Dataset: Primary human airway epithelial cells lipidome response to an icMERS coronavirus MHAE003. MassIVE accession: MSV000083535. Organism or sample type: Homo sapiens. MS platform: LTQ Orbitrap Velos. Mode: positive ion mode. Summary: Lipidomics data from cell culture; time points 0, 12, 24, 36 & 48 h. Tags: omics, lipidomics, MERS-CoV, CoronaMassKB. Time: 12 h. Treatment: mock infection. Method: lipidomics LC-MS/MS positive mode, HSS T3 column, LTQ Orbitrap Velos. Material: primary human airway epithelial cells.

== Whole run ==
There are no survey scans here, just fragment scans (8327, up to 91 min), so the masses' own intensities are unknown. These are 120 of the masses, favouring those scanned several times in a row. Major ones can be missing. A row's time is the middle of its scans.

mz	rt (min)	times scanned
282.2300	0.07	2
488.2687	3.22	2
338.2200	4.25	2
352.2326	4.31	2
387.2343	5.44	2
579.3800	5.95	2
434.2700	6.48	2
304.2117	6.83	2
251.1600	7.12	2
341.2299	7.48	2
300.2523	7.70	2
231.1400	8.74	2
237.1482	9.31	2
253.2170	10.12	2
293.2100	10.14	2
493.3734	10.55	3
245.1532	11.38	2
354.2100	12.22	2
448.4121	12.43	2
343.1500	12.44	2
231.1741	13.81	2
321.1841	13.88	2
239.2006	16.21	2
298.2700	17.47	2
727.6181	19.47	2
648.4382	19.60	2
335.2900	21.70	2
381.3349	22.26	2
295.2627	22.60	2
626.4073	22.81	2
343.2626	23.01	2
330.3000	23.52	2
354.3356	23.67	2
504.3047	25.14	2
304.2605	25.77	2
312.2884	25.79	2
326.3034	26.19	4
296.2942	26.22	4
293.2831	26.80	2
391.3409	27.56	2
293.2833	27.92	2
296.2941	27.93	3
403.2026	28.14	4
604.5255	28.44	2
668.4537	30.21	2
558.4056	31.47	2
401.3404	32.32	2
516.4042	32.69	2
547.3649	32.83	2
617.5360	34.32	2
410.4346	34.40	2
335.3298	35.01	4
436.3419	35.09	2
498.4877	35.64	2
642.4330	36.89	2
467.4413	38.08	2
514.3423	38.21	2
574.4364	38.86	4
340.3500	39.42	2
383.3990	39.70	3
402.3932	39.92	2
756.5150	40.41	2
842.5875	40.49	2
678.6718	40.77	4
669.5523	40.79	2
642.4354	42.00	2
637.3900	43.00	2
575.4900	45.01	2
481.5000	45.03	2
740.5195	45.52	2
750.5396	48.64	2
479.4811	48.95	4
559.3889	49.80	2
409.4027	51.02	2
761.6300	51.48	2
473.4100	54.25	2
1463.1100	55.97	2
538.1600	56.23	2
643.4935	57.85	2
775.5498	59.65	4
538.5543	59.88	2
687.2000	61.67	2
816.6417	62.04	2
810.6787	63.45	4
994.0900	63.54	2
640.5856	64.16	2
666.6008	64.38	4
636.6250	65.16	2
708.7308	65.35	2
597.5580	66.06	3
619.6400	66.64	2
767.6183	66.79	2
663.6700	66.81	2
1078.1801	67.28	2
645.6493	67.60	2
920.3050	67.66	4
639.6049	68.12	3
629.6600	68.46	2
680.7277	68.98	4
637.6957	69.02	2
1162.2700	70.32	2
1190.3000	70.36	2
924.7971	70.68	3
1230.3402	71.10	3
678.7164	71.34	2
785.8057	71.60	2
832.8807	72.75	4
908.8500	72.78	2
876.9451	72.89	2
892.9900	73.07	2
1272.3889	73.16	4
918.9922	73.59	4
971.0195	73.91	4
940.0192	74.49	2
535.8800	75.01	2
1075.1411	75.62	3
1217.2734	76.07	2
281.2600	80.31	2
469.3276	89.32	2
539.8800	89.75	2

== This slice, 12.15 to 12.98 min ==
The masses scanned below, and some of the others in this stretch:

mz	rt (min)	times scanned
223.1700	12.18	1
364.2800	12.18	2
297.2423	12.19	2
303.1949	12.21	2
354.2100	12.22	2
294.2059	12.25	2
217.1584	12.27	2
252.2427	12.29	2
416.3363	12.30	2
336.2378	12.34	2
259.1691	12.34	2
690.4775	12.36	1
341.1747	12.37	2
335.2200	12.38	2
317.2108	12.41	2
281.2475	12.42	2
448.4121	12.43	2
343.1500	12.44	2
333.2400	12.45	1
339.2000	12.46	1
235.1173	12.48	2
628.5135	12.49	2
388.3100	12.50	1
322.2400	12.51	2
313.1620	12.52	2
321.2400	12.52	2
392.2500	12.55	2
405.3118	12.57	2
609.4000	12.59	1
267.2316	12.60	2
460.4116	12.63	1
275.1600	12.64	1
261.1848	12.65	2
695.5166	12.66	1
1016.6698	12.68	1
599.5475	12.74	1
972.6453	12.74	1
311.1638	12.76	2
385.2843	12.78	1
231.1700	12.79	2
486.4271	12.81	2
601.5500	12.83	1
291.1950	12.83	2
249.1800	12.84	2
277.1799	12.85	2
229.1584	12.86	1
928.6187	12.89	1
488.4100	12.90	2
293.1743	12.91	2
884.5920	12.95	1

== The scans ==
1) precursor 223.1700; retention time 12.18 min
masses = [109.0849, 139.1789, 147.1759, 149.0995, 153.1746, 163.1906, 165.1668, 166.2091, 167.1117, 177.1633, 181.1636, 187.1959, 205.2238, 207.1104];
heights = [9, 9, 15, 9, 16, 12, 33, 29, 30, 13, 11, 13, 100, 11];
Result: Ion formula probably C14H23O2+. This scan alone may not settle the call. Much of the strong signal is not assigned to this ion.

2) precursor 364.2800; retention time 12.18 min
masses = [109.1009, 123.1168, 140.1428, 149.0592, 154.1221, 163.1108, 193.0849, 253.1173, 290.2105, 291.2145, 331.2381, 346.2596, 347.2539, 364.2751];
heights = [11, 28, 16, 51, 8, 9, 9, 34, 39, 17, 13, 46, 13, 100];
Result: Neutral losses: NH3 to 347.2539. Low-mass fragments fit 140.1428 C9H18N+, 123.1168 C9H15+, 109.1009 C8H13+. Formula: undetermined. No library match.

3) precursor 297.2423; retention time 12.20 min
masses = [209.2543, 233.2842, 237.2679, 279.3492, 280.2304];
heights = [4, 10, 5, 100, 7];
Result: Composition C18H33O3+; not identified further. This scan alone may not settle the call. Much of the strong signal is not assigned to this ion.

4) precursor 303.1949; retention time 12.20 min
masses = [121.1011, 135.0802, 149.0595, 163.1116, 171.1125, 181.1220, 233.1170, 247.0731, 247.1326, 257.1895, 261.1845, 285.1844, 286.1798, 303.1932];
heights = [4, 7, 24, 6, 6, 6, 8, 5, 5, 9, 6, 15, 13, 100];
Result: Likely formula C19H26O3 ([M+H]+, ion C19H27O3+). Estimated probability 0.84.
Peaks: 121.1011: C9H13+; 135.0802: C9H11O+; 149.0595: C9H9O2+; 163.1116: C11H15O+; 181.1220: C11H17O2+; 233.1170: C14H17O3+; 247.1326: C15H19O3+; 257.1895: C18H25O+; 261.1845: C17H25O2+; 285.1844: C19H25O2+; 303.1932: C19H27O3+ precursor

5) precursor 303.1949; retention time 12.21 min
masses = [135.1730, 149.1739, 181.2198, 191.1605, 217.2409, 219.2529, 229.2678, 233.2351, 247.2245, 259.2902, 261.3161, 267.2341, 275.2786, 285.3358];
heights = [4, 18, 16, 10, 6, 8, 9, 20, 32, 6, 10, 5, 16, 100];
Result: Composition C19H27O3+; not identified further. This scan alone may not settle the call. Much of the strong signal is not assigned to this ion.

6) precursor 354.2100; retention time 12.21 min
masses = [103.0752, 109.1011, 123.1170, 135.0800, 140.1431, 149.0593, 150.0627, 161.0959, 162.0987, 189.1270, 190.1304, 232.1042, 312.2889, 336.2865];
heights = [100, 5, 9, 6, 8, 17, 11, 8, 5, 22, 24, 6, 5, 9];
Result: Low-mass fragments fit 140.1431 C9H18N+, 123.1170 C9H15+, 109.1011 C8H13+. Tentative formulas, best first: C19H32NO3S+ 0.09. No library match.

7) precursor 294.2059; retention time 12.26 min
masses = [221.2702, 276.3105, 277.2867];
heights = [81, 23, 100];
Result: Ion formula probably C17H28NO3+. Much of the strong signal is not assigned to this ion.

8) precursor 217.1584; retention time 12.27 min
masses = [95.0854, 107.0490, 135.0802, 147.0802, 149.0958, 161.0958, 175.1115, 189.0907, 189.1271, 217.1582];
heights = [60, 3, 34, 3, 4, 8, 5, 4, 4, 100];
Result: Likely formula C15H20O ([M+H]+, ion C15H21O+). Estimated probability 0.85.
Peaks: 95.0854: C7H11+; 107.0490: C7H7O+; 135.0802: C9H11O+; 147.0802: C10H11O+; 149.0958: C10H13O+; 161.0958: C11H13O+; 175.1115: C12H15O+; 189.1271: C13H17O+; 217.1582: C15H21O+ precursor

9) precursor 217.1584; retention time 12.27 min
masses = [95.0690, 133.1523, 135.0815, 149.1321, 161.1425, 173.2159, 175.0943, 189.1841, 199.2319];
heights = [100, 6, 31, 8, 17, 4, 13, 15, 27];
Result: Ion formula probably C15H21O+. This scan alone may not settle the call. Much of the strong signal is not assigned to this ion.

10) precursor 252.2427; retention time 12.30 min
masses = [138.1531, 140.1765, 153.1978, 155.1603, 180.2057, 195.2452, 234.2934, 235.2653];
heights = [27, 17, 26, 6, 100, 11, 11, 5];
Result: Composition C15H30N3+; not identified further. This scan alone may not settle the call. Much of the strong signal is not assigned to this ion.

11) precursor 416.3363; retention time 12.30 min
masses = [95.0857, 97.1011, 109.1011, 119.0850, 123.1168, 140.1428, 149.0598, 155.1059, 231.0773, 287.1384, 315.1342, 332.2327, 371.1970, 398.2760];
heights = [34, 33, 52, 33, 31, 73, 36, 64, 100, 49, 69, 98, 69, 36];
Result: Low-mass fragments fit 140.1428 C9H18N+, 123.1168 C9H15+, 119.0850 C9H11+, 109.1011 C8H13+, 97.1011 C7H13+, 95.0857 C7H11+. Formula: undetermined. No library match.

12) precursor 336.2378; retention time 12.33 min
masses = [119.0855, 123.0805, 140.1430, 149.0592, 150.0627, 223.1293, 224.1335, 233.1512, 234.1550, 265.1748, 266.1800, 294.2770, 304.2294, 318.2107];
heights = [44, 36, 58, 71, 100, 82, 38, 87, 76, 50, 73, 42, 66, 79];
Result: Low-mass fragments fit 140.1430 C9H18N+, 123.0805 C8H11O+, 119.0855 C9H11+. Formula: undetermined. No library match.

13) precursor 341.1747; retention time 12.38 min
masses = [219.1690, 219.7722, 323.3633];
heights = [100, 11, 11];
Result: Composition C21H25O4+; not identified further. This scan alone may not settle the call. Much of the strong signal is not assigned to this ion.

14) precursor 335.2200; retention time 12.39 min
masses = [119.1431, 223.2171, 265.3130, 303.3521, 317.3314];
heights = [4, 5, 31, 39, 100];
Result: Ion formula probably C20H31O4+. This ion alone may not settle the call. Much of the strong signal is not assigned to this ion.

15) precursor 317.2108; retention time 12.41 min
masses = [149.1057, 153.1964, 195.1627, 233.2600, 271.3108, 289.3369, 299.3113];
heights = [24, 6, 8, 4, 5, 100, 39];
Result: Composition C20H29O3+; not identified further. This scan alone may not settle the call. Much of the strong signal is not assigned to this ion.

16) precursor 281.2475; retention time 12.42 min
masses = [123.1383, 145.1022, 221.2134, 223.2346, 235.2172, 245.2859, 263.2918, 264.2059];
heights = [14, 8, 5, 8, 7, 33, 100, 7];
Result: Composition C18H33O2+; not identified further. This scan alone may not settle the call. Much of the strong signal is not assigned to this ion.

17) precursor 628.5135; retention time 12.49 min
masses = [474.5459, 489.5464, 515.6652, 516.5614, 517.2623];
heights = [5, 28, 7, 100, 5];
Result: Likely inorganic or metal-containing ion. Estimated probability 0.80.

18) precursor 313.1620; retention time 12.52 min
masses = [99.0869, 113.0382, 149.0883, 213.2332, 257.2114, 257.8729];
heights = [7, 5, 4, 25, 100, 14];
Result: Ion formula probably C14H26NaO6+. This scan alone may not settle the call. Much of the strong signal is not assigned to this ion.

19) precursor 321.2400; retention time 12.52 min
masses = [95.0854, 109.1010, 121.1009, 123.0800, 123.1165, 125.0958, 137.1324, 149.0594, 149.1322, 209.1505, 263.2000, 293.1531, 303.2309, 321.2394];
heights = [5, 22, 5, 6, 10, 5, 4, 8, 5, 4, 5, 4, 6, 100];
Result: Neutral losses: H2O to 303.2309. Tentative formulas, best first: C20H33O3+ 0.87. If C20H33O3+: assigned ions: 303.2309 C20H31O2+, 263.2000 C17H27O2+, 149.1322 C11H17+, 149.0594 C9H9O2+, 137.1324 C10H17+, 125.0958 C8H13O+, 123.1165 C9H15+, 123.0800 C8H11O+, 121.1009 C9H13+, 109.1010 C8H13+, 95.0854 C7H11+. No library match. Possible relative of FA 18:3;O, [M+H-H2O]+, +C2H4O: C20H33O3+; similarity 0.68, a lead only.

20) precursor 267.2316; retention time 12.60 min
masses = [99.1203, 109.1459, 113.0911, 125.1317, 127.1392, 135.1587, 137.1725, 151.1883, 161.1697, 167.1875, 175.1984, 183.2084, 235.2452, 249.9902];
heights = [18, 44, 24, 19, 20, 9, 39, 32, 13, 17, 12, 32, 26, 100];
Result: Composition C17H31O2+; not identified further. This scan alone may not settle the call. Much of the strong signal is not assigned to this ion.

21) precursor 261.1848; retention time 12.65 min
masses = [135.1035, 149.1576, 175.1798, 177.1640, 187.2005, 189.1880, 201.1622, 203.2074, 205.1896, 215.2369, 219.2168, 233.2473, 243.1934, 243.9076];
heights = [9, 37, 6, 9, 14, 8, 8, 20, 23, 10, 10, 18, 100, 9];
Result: Composition C17H25O2+; not identified further. This scan alone may not settle the call. Much of the strong signal is not assigned to this ion.

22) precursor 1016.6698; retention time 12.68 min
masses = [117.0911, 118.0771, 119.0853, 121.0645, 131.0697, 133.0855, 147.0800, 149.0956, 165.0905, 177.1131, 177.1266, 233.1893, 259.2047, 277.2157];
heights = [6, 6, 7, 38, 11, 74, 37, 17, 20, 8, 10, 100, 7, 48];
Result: Likely formula C50H94O19 ([M+NH4]+, ion C50H98NO19+). Estimated probability 0.72.
Peaks: 117.0911: C6H13O2+; 119.0853: C9H11+; 121.0645: C8H9O+; 131.0697: C6H11O3+; 133.0855: C6H13O3+; 147.0800: C10H11O+; 149.0956: C10H13O+; 165.0905: C10H13O2+; 177.1266: C12H17O+; 233.1893: C16H25O+; 259.2047: C18H27O+; 277.2157: C18H29O2+
Candidates for C50H94O19 [M+NH4]+, with the chance of each: CC(C)(C)CC(C)(C)c1ccc(OCCOCCOCCOCCOCCOCCOCCOCCOCCOCCOCCOCCOCCOCCOCCOCCOCCOCCO)cc1, p=0.30; CCCCCCCCc1ccc(OCCOCCOCCOCCOCCOCCOCCOCCOCCOCCOCCOCCOCCOCCOCCOCCOCCOCCO)cc1, p=0.28; other, p=0.42

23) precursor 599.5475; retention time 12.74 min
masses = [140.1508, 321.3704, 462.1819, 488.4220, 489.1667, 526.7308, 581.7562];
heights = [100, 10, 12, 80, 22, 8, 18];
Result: Ion formula probably C35H67N8+. This scan alone may not settle the call.

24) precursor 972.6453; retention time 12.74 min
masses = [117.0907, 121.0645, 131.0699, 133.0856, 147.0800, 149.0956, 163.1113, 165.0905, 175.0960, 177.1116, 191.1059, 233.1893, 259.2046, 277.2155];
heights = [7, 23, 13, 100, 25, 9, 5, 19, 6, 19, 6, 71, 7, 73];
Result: Likely formula C48H90O18 ([M+NH4]+, ion C48H94NO18+). Estimated probability 0.71.
Peaks: 117.0907: C6H13O2+; 121.0645: C8H9O+; 131.0699: C6H11O3+; 133.0856: C6H13O3+; 147.0800: C10H11O+; 149.0956: C10H13O+; 163.1113: C11H15O+; 165.0905: C10H13O2+; 175.0960: C8H15O4+; 177.1116: C8H17O4+; 191.1059: C12H15O2+; 233.1893: C16H25O+; 259.2046: C18H27O+; 277.2155: C18H29O2+
Candidates for C48H90O18 [M+NH4]+, with the chance of each: CC(C)(C)CC(C)(C)c1ccc(OCCOCCOCCOCCOCCOCCOCCOCCOCCOCCOCCOCCOCCOCCOCCOCCOCCO)cc1, p=0.20; CCCCCCCCc1ccc(OCCOCCOCCOCCOCCOCCOCCOCCOCCOCCOCCOCCOCCOCCOCCOCCOCCO)cc1, p=0.18; other, p=0.62

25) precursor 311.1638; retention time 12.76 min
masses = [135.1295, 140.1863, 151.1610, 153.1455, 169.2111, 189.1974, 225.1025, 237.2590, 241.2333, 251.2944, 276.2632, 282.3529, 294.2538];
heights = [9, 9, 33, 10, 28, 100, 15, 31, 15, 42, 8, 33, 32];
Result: Composition C20H23O3+; not identified further. This scan alone may not settle the call. Much of the strong signal is not assigned to this ion.

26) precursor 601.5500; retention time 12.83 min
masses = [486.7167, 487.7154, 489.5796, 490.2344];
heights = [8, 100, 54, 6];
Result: Likely inorganic or metal-containing ion. Estimated probability 0.65.

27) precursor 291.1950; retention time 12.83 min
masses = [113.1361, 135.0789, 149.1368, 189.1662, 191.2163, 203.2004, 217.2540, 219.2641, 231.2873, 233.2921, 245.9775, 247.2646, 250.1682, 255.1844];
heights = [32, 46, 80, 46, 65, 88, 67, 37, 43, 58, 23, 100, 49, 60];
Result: Composition C18H27O3+; not identified further. This scan alone may not settle the call. Much of the strong signal is not assigned to this ion.

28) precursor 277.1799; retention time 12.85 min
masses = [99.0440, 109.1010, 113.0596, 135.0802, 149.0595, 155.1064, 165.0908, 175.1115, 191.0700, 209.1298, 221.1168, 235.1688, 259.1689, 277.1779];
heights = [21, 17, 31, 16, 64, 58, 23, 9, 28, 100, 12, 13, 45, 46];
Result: Likely formula C17H24O3 ([M+H]+, ion C17H25O3+). Estimated probability 0.88.
Peaks: 99.0440: C5H7O2+; 109.1010: C8H13+; 113.0596: C6H9O2+; 135.0802: C9H11O+; 149.0595: C9H9O2+; 155.1064: C9H15O2+; 165.0908: C10H13O2+; 175.1115: C12H15O+; 191.0700: C11H11O3+; 221.1168: C13H17O3+; 235.1688: C15H23O2+; 259.1689: C17H23O2+; 277.1779: C17H25O3+ precursor

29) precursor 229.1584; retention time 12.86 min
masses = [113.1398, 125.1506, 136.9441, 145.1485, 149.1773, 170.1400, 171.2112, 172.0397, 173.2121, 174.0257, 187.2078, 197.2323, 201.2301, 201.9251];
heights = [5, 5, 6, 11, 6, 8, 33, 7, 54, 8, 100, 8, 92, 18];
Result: Composition C16H21O+; not identified further. This scan alone may not settle the call. Much of the strong signal is not assigned to this ion.

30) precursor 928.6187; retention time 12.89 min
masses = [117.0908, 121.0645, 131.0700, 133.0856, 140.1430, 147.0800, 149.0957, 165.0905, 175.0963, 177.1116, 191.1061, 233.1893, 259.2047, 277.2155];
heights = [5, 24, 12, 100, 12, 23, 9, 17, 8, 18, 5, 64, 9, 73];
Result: Likely formula C46H86O17 ([M+NH4]+, ion C46H90NO17+). Estimated probability 0.76.
Peaks: 117.0908: C6H13O2+; 121.0645: C8H9O+; 131.0700: C6H11O3+; 133.0856: C6H13O3+; 147.0800: C10H11O+; 149.0957: C10H13O+; 165.0905: C10H13O2+; 175.0963: C8H15O4+; 177.1116: C8H17O4+; 191.1061: C12H15O2+; 233.1893: C16H25O+; 259.2047: C18H27O+; 277.2155: C18H29O2+
Candidates for C46H86O17 [M+NH4]+, with the chance of each: CC(C)(C)CC(C)(C)c1ccc(OCCOCCOCCOCCOCCOCCOCCOCCOCCOCCOCCOCCOCCOCCOCCOCCO)cc1, p=0.27; CCCCCCCCc1ccc(OCCOCCOCCOCCOCCOCCOCCOCCOCCOCCOCCOCCOCCOCCOCCOCCO)cc1, p=0.13; other, p=0.60

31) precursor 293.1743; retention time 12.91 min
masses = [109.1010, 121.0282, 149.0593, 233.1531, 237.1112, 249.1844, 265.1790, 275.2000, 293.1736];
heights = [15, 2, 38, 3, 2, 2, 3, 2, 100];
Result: Composition C17H25O4+; not identified further. Estimated probability 1.00.
Peaks: 109.1010: C8H13+; 121.0282: C7H5O2+; 149.0593: C9H9O2+; 233.1531: C15H21O2+; 237.1112: C13H17O4+; 249.1844: C16H25O2+; 265.1790: C16H25O3+; 293.1736: C17H25O4+ precursor

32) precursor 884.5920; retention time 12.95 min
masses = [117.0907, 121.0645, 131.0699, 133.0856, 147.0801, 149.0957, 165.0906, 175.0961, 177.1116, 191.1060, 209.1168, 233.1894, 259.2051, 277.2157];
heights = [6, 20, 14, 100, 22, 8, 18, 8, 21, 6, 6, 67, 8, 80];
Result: Likely formula C44H82O16 ([M+NH4]+, ion C44H86NO16+). Estimated probability 0.72.
Peaks: 117.0907: C6H13O2+; 121.0645: C8H9O+; 131.0699: C6H11O3+; 133.0856: C6H13O3+; 147.0801: C10H11O+; 149.0957: C10H13O+; 165.0906: C10H13O2+; 175.0961: C8H15O4+; 177.1116: C8H17O4+; 191.1060: C12H15O2+; 209.1168: C12H17O3+; 233.1894: C16H25O+; 259.2051: C18H27O+; 277.2157: C18H29O2+
Candidates for C44H82O16 [M+NH4]+, with the chance of each: CC(C)(C)CC(C)(C)c1ccc(OCCOCCOCCOCCOCCOCCOCCOCCOCCOCCOCCOCCOCCOCCOCCO)cc1, p=0.42; CCCCCCCCc1ccc(OCCOCCOCCOCCOCCOCCOCCOCCOCCOCCOCCOCCOCCOCCOCCO)cc1, p=0.12; other, p=0.46

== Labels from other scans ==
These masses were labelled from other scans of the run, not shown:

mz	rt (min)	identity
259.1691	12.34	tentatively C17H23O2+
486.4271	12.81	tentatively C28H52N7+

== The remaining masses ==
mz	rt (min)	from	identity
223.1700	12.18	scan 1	tentatively C14H23O2+ (the spectrum may be mixed)
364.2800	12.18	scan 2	no label
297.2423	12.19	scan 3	probably C18H33O3+ (the spectrum may be mixed)
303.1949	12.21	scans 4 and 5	probably C19H26O3 [M+H]+
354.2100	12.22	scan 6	no label
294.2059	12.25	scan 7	tentatively C17H28NO3+ (the spectrum may be mixed)
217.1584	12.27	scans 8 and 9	probably C15H20O [M+H]+
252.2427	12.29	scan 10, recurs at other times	probably C15H30N3+ (the spectrum may be mixed) (perhaps background, or a peak's tail)
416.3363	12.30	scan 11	no label
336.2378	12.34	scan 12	no label
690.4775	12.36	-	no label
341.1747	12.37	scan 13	probably C21H25O4+ (the spectrum may be mixed)
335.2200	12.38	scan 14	tentatively C20H31O4+ (the spectrum may be mixed)
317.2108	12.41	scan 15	probably C20H29O3+ (the spectrum may be mixed)
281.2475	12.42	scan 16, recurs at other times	probably C18H33O2+ (the spectrum may be mixed) (perhaps background, or a peak's tail)
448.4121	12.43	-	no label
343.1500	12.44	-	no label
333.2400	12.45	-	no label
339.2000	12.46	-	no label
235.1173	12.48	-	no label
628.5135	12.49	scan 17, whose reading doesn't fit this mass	no label
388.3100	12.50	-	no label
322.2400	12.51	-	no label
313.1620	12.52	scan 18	tentatively C14H26NaO6+ (the spectrum may be mixed)
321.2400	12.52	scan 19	no label
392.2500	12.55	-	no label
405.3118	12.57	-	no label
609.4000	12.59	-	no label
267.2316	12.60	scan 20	probably C17H31O2+ (the spectrum may be mixed)
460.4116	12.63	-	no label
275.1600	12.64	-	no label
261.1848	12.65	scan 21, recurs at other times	probably C17H25O2+ (the spectrum may be mixed) (perhaps background, or a peak's tail)
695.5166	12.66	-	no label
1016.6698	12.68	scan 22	probably C50H94O19 [M+NH4]+
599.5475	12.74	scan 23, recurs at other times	tentatively C35H67N8+ (perhaps background, or a peak's tail)
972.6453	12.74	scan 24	probably C48H90O18 [M+NH4]+
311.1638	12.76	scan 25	probably C20H23O3+ (the spectrum may be mixed)
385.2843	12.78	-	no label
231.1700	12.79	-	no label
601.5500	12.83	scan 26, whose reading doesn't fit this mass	no label
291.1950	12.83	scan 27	probably C18H27O3+ (the spectrum may be mixed)
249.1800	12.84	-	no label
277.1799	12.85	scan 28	probably C17H24O3 [M+H]+
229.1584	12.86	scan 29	probably C16H21O+ (the spectrum may be mixed)
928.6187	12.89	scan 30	probably C46H86O17 [M+NH4]+
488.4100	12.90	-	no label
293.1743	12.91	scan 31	C17H25O4+
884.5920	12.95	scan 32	probably C44H82O16 [M+NH4]+